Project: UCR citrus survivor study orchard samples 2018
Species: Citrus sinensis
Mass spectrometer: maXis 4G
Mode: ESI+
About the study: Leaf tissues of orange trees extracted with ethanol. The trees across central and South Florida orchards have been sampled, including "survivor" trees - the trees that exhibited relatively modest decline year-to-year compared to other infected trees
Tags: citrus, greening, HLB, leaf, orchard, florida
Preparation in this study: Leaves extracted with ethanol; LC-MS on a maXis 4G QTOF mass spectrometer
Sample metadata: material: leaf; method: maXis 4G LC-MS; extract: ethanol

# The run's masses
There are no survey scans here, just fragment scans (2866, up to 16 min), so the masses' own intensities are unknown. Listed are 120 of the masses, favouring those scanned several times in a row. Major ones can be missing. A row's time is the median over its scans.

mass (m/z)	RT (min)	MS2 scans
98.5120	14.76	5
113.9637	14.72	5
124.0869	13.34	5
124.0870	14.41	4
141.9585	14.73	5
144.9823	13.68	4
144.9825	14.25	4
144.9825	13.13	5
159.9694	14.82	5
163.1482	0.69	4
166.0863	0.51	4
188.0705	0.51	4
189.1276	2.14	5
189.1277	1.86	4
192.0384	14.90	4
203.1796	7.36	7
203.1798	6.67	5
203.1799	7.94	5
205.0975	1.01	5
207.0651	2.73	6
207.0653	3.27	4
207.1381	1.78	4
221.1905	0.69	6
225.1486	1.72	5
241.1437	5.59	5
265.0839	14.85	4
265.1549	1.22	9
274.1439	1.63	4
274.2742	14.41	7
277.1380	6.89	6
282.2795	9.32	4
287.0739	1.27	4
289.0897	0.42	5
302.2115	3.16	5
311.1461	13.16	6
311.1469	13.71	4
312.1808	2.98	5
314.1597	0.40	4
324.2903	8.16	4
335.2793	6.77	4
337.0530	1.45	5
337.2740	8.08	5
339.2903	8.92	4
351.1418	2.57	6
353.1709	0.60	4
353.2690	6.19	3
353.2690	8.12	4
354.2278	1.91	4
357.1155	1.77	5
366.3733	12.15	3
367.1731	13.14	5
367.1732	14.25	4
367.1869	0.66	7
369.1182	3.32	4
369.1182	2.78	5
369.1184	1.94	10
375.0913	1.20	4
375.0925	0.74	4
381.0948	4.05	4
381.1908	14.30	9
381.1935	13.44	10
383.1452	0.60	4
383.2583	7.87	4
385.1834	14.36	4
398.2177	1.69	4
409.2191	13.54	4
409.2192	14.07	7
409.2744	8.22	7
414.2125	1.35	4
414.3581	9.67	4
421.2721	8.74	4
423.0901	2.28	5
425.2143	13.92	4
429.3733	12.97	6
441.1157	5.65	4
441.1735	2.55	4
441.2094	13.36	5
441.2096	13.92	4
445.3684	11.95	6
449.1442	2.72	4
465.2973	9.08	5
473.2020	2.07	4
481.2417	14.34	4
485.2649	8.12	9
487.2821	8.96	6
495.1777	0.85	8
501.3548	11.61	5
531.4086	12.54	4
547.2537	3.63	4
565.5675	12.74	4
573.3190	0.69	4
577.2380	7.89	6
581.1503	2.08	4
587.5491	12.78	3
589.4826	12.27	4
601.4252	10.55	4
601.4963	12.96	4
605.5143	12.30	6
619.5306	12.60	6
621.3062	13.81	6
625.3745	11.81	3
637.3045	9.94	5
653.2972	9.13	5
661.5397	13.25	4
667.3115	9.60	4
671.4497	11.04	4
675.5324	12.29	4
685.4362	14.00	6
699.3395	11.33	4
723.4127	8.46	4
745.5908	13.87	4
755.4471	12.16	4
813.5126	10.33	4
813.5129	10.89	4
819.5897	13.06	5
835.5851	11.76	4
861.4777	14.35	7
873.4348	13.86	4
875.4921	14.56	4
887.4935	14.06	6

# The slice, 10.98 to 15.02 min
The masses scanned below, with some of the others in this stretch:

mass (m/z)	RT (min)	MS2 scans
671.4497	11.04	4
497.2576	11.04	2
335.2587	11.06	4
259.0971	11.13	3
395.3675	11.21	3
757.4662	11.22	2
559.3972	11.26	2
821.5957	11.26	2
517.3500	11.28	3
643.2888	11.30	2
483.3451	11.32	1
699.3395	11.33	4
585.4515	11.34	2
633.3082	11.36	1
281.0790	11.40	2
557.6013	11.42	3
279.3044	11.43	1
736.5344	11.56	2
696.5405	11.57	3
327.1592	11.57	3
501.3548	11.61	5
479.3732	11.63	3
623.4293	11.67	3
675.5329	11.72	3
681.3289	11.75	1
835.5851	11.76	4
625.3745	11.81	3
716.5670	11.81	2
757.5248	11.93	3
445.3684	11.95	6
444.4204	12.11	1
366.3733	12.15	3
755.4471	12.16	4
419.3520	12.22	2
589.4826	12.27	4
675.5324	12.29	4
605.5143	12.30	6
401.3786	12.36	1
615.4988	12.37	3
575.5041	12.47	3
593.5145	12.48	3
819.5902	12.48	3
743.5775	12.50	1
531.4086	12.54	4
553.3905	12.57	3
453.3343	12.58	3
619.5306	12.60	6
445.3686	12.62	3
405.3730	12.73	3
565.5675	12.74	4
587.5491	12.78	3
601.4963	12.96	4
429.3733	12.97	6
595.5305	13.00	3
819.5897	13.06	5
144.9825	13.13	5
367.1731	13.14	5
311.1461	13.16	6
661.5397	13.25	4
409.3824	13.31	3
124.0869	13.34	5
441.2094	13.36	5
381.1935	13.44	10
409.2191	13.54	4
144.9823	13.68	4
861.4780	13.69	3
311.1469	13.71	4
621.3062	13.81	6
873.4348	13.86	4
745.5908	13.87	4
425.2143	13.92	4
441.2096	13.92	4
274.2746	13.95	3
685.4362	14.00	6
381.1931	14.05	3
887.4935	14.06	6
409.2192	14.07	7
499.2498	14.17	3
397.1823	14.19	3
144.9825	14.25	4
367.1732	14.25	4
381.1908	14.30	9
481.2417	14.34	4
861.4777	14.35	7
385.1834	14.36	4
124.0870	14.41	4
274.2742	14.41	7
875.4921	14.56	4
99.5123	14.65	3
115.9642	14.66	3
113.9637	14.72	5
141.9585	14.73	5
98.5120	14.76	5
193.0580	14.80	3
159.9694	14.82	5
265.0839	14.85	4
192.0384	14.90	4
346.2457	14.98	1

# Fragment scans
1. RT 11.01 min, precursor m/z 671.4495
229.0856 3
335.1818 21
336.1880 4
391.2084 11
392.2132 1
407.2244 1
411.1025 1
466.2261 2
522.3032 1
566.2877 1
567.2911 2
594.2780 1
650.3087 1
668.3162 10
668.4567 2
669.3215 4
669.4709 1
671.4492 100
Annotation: Ion C38H64NaO8+, likely [M+Na]+ of C38H64O8; structure open. (p = 0.74).
Peak formulas, by exact mass:
- 671.4492 = C38H64NaO8+ (precursor)
- 391.2084 = C20H32NaO6+
- 335.1818 = C17H28NaO5+
- 229.0856 = C14H13O3+

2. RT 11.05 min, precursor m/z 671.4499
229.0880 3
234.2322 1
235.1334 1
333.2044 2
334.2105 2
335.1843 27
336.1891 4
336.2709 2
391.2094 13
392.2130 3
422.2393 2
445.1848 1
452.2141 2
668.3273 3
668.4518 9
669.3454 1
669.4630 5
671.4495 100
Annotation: Ion formula probably C38H64NaO8+. (p = 0.60).
Peak formulas, by exact mass:
- 671.4495 = C38H64NaO8+ (precursor)
- 445.1848 = C22H30NaO8+
- 335.1843 = C19H27O5+
- 235.1334 = C14H19O3+

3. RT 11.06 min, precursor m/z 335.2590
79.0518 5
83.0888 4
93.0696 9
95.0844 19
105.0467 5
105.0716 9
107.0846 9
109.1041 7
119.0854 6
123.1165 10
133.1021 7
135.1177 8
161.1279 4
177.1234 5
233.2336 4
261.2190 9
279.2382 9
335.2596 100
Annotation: Ion formula probably C21H35O3+.

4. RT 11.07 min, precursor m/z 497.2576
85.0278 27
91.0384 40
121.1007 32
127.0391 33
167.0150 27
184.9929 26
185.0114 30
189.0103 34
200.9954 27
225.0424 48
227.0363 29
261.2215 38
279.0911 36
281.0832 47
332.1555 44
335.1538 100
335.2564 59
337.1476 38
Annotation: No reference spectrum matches. Formula: undetermined. Low-mass fragments fit 127.0391 C6H7O3+, 121.1007 C9H13+, 91.0384 C3H7O3+, 85.0278 C4H5O2+.

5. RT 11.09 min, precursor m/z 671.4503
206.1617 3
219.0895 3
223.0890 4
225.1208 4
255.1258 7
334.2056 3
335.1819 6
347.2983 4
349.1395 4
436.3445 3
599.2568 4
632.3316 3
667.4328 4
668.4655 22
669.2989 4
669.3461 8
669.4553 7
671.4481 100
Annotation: Ion formula probably C38H64NaO8+. A better scan would help confirm this.

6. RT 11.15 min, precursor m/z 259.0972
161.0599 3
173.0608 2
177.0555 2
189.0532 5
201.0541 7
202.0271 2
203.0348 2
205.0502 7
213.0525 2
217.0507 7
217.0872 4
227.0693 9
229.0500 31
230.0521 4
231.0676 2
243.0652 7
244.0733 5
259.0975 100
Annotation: Ion formula probably C15H15O4+. A better scan would help confirm this. (p = 0.87).
Peak formulas, by exact mass:
- 259.0975 = C15H15O4+ (precursor)
- 244.0733 = C14H12O4+•
- 243.0652 = C14H11O4+ (CH4 lost)
- 229.0500 = C13H9O4+ (C2H6 lost)
- 227.0693 = C14H11O3+ (CH4O lost)
- 205.0502 = C11H9O4+ (C4H6 lost)
- 201.0541 = C12H9O3+ (C3H6O lost)
- 161.0599 = C10H9O2+ (C5H6O2 lost)

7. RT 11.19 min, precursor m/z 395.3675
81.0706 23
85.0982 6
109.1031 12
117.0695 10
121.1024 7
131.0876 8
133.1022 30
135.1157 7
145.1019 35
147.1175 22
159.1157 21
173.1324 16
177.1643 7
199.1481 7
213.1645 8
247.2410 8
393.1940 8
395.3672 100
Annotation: Ion formula probably C29H47+. (p = 0.86). Likely class: Steroids and steroid derivatives. A better scan would help confirm this.
Structure candidates, most likely first:
- Ikshusterol, CCC(CCC(C)C1CCC2C3C(O)C=C4CC(O)CCC4(C)C3CCC12C)C(C)C as [M+H-2H2O]+, p=15%
- Stigmast-4-ene-3,6-diol, CCC(CCC(C)C1CCC2C3CC(O)C4=CC(O)CCC4(C)C3CCC12C)C(C)C as [M+H-2H2O]+, p=4%
- CCC(CCC(C)C1CCC2C3C=CC4=CC=CCC4(C)C3CCC12C)C(C)C as [M+H]+, p=3%
- something else, p=78%
Peak formulas, by exact mass:
- 395.3672 = C29H47+ (precursor)
- 247.2410 = C18H31+
- 213.1645 = C16H21+
- 199.1481 = C15H19+
- 177.1643 = C13H21+
- 173.1324 = C13H17+
- 159.1157 = C12H15+
- 147.1175 = C11H15+
- 145.1019 = C11H13+
- 135.1157 = C10H15+
- 117.0695 = C9H9+
- 81.0706 = C6H9+

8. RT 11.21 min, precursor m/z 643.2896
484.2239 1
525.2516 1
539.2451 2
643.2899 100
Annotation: Ion C37H40N4NaO5+, likely [M+Na]+ of C37H40N4O5; structure open. Another ion of the same compound would help confirm this. (p = 0.74).
Peak formulas, by exact mass:
- 643.2899 = C37H40N4NaO5+ (precursor)
- 539.2451 = C35H31N4O2+

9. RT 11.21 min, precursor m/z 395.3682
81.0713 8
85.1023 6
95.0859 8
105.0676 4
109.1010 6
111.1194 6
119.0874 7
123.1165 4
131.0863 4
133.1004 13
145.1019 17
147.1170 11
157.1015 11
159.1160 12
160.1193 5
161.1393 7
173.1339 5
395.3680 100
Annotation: Ion formula probably C29H47+. (p = 0.83).
Peak formulas, by exact mass:
- 395.3680 = C29H47+ (precursor)
- 159.1160 = C12H15+
- 157.1015 = C12H13+
- 147.1170 = C11H15+
- 145.1019 = C11H13+
- 133.1004 = C10H13+
- 131.0863 = C10H11+
- 123.1165 = C9H15+
- 109.1010 = C8H13+
- 95.0859 = C7H11+

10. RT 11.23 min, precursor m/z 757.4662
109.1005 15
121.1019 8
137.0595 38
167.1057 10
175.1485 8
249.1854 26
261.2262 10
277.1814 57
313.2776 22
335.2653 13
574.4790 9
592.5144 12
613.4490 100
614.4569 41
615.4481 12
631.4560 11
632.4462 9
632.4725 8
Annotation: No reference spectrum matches. Formula: undetermined. Low-mass fragments fit 109.1005 C8H13+.

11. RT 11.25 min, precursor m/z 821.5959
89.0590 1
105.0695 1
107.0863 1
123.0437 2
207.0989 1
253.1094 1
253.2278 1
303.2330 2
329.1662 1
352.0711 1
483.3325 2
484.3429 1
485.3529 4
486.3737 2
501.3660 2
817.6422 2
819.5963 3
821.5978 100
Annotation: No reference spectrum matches. Formula: undetermined. Low-mass fragments fit 105.0695 C8H9+, 89.0590 C4H9O2+. Possible markers: 89.0590 (polyethylene glycol unit).

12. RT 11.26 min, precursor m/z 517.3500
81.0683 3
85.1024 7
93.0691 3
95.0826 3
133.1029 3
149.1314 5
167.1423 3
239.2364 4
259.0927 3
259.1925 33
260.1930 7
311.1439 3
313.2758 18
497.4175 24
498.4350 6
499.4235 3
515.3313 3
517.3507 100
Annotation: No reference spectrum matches. Formula: undetermined. Low-mass fragments fit 93.0691 C7H9+.

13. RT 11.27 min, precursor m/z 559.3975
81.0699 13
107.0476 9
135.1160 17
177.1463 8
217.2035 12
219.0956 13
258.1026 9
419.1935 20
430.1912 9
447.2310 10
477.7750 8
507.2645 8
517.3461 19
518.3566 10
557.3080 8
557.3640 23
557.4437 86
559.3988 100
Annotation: Ion formula probably C34H55O6+. A better scan would help confirm this.

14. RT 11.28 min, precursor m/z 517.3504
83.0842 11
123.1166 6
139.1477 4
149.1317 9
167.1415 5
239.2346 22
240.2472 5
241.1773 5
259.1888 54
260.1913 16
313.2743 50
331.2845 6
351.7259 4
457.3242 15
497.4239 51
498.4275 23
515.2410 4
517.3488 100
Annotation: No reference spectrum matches. Formula: undetermined. Low-mass fragments fit 149.1317 C11H17+, 139.1477 C10H19+, 123.1166 C9H15+.

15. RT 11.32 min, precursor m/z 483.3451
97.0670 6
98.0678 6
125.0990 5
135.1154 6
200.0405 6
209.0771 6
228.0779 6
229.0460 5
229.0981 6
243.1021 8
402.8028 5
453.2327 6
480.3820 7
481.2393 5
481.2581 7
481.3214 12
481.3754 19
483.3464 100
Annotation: Ion formula probably C29H48NaO4+. A better scan would help confirm this.

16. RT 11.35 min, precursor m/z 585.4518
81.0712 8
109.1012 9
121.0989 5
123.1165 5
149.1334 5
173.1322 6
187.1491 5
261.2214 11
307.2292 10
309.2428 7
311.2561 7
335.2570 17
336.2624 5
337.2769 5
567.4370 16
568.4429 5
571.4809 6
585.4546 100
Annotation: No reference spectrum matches. Formula: undetermined. Low-mass fragments fit 173.1322 C13H17+, 123.1165 C9H15+, 109.1012 C8H13+.

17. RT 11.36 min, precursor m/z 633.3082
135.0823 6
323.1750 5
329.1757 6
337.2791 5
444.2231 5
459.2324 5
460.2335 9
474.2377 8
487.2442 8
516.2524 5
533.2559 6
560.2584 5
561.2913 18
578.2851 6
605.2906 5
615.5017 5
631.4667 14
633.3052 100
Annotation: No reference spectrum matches. Formula: undetermined.

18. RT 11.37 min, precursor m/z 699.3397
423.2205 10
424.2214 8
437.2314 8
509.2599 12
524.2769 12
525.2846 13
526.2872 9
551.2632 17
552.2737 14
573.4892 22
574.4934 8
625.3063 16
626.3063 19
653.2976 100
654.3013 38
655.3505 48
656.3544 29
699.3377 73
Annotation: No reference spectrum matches. Formula: undetermined. Mass differences fit CO2 to 655.3505, C2H6O to 653.2976.

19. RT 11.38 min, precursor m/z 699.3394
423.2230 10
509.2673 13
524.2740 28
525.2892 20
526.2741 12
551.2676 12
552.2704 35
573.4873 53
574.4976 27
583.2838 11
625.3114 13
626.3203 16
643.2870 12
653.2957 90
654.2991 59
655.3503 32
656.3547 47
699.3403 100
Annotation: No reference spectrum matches. Formula: undetermined. Mass differences fit CO2 to 655.3503, C2H6O to 653.2957.

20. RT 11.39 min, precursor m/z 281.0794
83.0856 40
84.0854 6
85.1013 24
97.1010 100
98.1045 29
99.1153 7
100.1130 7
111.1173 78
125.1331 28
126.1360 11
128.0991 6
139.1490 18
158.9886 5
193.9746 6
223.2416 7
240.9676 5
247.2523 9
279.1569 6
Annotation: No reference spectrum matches. Tentative formulas, best first: C9H17N2O6S+ 0.10. Low-mass fragments fit 125.1331 C9H17+, 111.1173 C8H15+, 97.1010 C7H13+, 85.1013 C6H13+, 83.0856 C6H11+.

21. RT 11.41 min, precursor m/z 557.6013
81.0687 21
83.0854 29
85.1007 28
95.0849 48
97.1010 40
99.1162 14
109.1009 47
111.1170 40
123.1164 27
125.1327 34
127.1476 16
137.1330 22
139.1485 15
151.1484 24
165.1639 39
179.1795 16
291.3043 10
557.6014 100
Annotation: Ion formula probably C40H77+. (p = 0.90).
Peak formulas, by exact mass:
- 557.6014 = C40H77+ (precursor)
- 291.3043 = C21H39+
- 179.1795 = C13H23+
- 165.1639 = C12H21+
- 151.1484 = C11H19+
- 139.1485 = C10H19+
- 137.1330 = C10H17+
- 127.1476 = C9H19+
- 125.1327 = C9H17+
- 123.1164 = C9H15+
- 111.1170 = C8H15+
- 109.1009 = C8H13+
- 99.1162 = C7H15+
- 97.1010 = C7H13+
- 95.0849 = C7H11+
- 85.1007 = C6H13+
- 83.0854 = C6H11+

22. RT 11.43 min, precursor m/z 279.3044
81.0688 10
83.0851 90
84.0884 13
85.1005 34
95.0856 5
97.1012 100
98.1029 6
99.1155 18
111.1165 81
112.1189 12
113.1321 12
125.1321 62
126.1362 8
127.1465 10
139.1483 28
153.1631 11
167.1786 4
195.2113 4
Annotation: The ion is C20H39+. (p = 1.00).
Peak formulas, by exact mass:
- 195.2113 = C14H27+ (C6H12 lost)
- 167.1786 = C12H23+
- 153.1631 = C11H21+
- 139.1483 = C10H19+
- 125.1321 = C9H17+
- 113.1321 = C8H17+
- 111.1165 = C8H15+
- 97.1012 = C7H13+
- 95.0856 = C7H11+
- 85.1005 = C6H13+
- 83.0851 = C6H11+
- 81.0688 = C6H9+

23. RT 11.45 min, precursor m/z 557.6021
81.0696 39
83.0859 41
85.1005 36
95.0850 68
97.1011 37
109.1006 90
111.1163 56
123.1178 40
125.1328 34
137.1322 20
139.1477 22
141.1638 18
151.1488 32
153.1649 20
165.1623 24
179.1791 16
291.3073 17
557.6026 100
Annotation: Ion formula probably C40H77+. (p = 0.90).
Peak formulas, by exact mass:
- 557.6026 = C40H77+ (precursor)
- 179.1791 = C13H23+
- 151.1488 = C11H19+
- 141.1638 = C10H21+
- 139.1477 = C10H19+
- 137.1322 = C10H17+
- 125.1328 = C9H17+
- 111.1163 = C8H15+
- 109.1006 = C8H13+
- 97.1011 = C7H13+
- 95.0850 = C7H11+
- 85.1005 = C6H13+
- 83.0859 = C6H11+
- 81.0696 = C6H9+

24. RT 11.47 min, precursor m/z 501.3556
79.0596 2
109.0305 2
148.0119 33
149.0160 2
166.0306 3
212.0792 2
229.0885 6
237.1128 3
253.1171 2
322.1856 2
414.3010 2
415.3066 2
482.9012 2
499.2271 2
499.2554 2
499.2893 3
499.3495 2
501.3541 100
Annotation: Ion formula probably C29H50NaO5+. Another ion of the same compound would help confirm this.

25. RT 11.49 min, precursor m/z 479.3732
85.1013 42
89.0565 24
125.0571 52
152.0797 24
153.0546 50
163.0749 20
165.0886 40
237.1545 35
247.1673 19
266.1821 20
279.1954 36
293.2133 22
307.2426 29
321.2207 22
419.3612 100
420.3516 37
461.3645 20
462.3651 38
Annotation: Ion formula probably C29H51O5+. Some main peaks are unassigned, so the spectrum may be mixed.

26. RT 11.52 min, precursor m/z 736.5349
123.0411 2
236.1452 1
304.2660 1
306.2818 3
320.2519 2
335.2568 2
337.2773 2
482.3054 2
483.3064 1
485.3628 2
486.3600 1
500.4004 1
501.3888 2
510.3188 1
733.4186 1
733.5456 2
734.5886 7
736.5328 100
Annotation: Ion formula probably C40H75NNaO9+. A better scan would help confirm this.

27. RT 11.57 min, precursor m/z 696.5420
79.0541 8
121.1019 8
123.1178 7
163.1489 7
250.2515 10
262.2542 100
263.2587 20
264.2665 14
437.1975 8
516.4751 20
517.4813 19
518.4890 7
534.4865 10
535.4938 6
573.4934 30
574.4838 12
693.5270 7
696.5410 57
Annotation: The ion is C40H74NO8+.

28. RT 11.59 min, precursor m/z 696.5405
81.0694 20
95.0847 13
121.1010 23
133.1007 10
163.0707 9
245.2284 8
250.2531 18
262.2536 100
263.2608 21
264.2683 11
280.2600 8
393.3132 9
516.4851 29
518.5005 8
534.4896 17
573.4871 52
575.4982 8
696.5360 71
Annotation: Ion C40H74NO8+, likely [M+H]+ of C40H73NO8; structure open. (p = 0.92). Likely class: Sphingolipids.
Peak formulas, by exact mass:
- 696.5360 = C40H74NO8+ (precursor)
- 573.4871 = C37H65O4+
- 534.4896 = C34H64NO3+
- 264.2683 = C18H34N+
- 262.2536 = C18H32N+
- 250.2531 = C17H32N+
- 133.1007 = C10H13+
- 121.1010 = C9H13+
- 95.0847 = C7H11+
- 81.0694 = C6H9+

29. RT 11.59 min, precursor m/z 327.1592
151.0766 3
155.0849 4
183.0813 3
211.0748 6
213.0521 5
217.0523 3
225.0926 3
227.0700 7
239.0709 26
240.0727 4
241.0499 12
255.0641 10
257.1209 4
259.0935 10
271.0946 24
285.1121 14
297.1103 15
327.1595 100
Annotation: Ion C20H23O4+, likely [M+H]+ of C20H22O4; structure open. A better scan would help confirm this. (p = 0.73).
Peak formulas, by exact mass:
- 327.1595 = C20H23O4+ (precursor)
- 285.1121 = C17H17O4+ (C3H6 lost)
- 255.0641 = C15H11O4+ (C5H12 lost)
- 241.0499 = C14H9O4+ (C6H14 lost)
- 239.0709 = C15H11O3+ (C5H12O lost)
- 227.0700 = C14H11O3+
- 211.0748 = C14H11O2+
- 155.0849 = C12H11+

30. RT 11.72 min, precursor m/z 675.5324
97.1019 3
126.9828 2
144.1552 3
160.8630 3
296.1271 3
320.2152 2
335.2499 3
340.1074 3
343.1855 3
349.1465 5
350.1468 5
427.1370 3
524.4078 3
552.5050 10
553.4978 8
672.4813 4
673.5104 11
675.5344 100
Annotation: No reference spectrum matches. Formula: undetermined.

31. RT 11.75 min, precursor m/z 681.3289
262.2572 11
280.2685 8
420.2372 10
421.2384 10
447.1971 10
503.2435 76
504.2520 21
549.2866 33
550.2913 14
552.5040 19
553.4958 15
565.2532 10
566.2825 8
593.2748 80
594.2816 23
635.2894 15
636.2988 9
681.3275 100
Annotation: C37H42FN8O4+ fits the precursor's mass; [M+H]+ of C37H41FN8O4. Structure not assigned.
Peak formulas, by exact mass:
- 681.3275 = C37H42FN8O4+ (precursor)
- 635.2894 = C35H36FN8O3+ (C2H6O lost)
- 594.2816 = C33H36N7O4+ (C4H6FN lost)
- 593.2748 = C36H33N8O+

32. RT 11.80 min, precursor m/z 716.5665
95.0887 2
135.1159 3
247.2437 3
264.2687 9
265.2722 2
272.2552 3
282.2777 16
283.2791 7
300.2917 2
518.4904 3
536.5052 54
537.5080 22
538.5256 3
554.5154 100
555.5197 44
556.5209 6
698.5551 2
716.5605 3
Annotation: [M+H-H2O]+ of HexCer 34:0;O4, C40H79NO10. (p = 0.95).
Peak formulas, by exact mass:
- 716.5605 = C40H78NO9+ (precursor)
- 554.5154 = C34H68NO4+
- 536.5052 = C34H66NO3+
- 282.2777 = C18H36NO+
- 264.2687 = C18H34N+

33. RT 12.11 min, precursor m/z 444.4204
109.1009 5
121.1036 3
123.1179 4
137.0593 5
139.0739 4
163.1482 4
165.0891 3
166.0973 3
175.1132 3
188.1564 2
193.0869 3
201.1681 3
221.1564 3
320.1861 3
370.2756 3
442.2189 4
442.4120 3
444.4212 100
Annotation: Ion formula probably C30H54NO+.

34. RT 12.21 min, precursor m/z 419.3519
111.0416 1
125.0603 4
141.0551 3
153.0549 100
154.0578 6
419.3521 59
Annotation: Ion C27H47O3+, likely [M+H]+ of C27H46O3; structure open. (p = 0.91).
Structure candidates for C27H46O3 [M+H]+, most likely first:
- CCCCCCCCCCCCCCCCCCCCC1=CC(=O)C=C(OC)C1=O (in silico), p=8%
- COc1c(O)cc(O)cc1CCC(C)CCCC(C)CCCC(C)CCC=C(C)C, p=4%
- something else, p=88%
Peak formulas, by exact mass:
- 419.3521 = C27H47O3+ (precursor)
- 153.0549 = C8H9O3+

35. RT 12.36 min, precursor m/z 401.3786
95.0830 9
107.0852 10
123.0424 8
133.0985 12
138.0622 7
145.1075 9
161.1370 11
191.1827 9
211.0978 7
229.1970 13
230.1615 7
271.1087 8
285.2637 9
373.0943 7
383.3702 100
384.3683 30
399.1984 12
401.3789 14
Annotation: The ion is C28H49O+. A better scan would help confirm this.

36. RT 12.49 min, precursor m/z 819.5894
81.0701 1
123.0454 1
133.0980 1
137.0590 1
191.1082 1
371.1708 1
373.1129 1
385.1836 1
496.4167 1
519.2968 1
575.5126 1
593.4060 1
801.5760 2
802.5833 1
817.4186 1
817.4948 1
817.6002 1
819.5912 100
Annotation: Ion formula probably C50H79N2O7+. (p = 0.58).
Peak formulas, by exact mass:
- 819.5912 = C50H79N2O7+ (precursor)
- 802.5833 = C50H78N2O6+•
- 801.5760 = C50H77N2O6+ (H2O lost)
- 593.4060 = C37H55NO5+•
- 575.5126 = C36H67N2O3+
- 519.2968 = C32H41NO5+•
- 496.4167 = C33H54NO2+
- 385.1836 = C29H23N+•
- 371.1708 = C21H25NO5+•
- 137.0590 = C8H9O2+
- 133.0980 = C5H13N2O2+
- 81.0701 = C6H9+

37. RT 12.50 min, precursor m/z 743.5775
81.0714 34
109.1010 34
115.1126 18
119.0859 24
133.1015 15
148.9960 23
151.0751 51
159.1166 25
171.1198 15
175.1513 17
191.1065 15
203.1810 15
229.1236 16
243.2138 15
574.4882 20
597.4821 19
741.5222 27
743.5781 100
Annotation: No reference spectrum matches. Formula: undetermined. Low-mass fragments fit 159.1166 C12H15+, 133.1015 C10H13+, 119.0859 C9H11+, 109.1010 C8H13+.

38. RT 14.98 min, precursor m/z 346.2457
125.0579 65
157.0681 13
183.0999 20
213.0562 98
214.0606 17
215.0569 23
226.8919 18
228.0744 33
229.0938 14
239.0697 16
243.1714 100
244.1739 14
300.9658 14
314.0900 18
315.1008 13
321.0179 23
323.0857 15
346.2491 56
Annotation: Ion formula probably C22H33O3+. The selected precursor is its M+1 isotope peak.

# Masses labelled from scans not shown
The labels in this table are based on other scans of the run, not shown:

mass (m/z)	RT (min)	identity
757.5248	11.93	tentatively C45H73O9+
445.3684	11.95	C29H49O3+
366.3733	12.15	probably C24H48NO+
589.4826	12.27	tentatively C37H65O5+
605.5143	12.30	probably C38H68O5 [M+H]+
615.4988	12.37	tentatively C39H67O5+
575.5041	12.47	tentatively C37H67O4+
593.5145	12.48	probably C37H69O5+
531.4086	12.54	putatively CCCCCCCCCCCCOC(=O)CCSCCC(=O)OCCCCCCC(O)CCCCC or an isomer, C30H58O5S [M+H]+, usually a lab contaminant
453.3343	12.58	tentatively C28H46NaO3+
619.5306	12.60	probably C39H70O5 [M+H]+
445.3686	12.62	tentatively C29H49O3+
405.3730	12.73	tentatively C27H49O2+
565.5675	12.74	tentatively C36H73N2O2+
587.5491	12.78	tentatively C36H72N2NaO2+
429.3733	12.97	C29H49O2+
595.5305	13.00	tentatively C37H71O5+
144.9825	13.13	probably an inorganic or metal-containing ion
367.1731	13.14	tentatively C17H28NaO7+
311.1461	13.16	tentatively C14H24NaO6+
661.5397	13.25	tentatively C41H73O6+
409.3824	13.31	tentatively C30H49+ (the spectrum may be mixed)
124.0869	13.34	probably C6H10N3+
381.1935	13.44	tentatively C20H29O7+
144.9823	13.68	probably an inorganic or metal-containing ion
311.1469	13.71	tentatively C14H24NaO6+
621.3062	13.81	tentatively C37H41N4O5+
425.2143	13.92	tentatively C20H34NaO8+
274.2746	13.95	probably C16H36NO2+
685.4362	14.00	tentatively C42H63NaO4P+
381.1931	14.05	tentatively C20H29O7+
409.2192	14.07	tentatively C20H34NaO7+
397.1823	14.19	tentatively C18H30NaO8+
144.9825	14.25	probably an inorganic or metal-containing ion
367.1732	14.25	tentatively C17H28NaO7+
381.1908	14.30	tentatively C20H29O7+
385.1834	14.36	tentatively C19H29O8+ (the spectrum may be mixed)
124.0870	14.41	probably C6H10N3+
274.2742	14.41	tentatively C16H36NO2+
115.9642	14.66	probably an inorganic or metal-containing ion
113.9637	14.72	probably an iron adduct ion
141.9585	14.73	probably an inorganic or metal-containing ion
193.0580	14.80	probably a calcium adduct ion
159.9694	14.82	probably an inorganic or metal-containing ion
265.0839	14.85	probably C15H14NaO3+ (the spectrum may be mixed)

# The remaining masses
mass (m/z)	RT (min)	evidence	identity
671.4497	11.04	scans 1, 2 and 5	probably C38H64O8 [M+Na]+
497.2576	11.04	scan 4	unknown
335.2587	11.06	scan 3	tentatively C21H35O3+
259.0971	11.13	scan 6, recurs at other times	tentatively C15H15O4+ (perhaps background, or a peak's tail)
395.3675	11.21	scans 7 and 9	tentatively C29H47+
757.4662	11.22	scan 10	unknown
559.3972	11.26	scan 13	tentatively C34H55O6+
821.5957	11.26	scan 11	unknown
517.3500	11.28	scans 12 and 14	unknown
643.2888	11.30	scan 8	probably C37H40N4O5 [M+Na]+
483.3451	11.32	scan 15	tentatively C29H48NaO4+
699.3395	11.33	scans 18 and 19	unknown
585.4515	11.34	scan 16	unknown
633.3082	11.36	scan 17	unknown
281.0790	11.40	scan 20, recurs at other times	unknown (perhaps background, or a peak's tail)
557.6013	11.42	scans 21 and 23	tentatively C40H77+
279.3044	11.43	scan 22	C20H39+
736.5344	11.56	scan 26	tentatively C40H75NNaO9+
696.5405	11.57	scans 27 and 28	probably C40H73NO8 [M+H]+
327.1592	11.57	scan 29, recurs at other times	probably C20H22O4 [M+H]+ (perhaps background, or a peak's tail)
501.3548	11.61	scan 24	tentatively C29H50NaO5+
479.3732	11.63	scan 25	tentatively C29H51O5+ (the spectrum may be mixed)
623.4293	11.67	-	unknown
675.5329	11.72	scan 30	unknown
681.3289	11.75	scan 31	probably C37H41FN8O4 [M+H]+
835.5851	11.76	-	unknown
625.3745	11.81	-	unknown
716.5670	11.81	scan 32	HexCer 34:0;O4, C40H79NO10 [M+H-H2O]+
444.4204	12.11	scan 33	tentatively C30H54NO+
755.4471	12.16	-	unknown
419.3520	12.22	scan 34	probably C27H46O3 [M+H]+
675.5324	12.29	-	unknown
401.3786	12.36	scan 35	probably C28H49O+
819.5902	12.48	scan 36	tentatively C50H79N2O7+
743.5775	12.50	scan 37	unknown
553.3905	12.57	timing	probably [M+Na]+ of the molecule that gives 531.4086 (putatively CCCCCCCCCCCCOC(=O)CCSCCC(=O)OCCCCCCC(O)CCCCC or an isomer), usually a lab contaminant
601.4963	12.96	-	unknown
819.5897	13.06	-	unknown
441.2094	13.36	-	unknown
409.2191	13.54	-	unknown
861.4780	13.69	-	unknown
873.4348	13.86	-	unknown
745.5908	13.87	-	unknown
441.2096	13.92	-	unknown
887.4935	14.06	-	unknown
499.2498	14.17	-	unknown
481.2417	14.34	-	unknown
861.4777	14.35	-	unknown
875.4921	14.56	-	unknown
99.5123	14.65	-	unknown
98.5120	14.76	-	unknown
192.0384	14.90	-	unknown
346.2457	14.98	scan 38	perhaps an isotope peak of C22H33O3+

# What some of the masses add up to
- At 12.54 min, 2 masses probably come from one molecule, putatively CCCCCCCCCCCCOC(=O)CCSCCC(=O)OCCCCCCC(O)CCCCC or an isomer (C30H58O5S), usually a lab contaminant: 531.4086 [M+H]+ and 553.3905 [M+Na]+.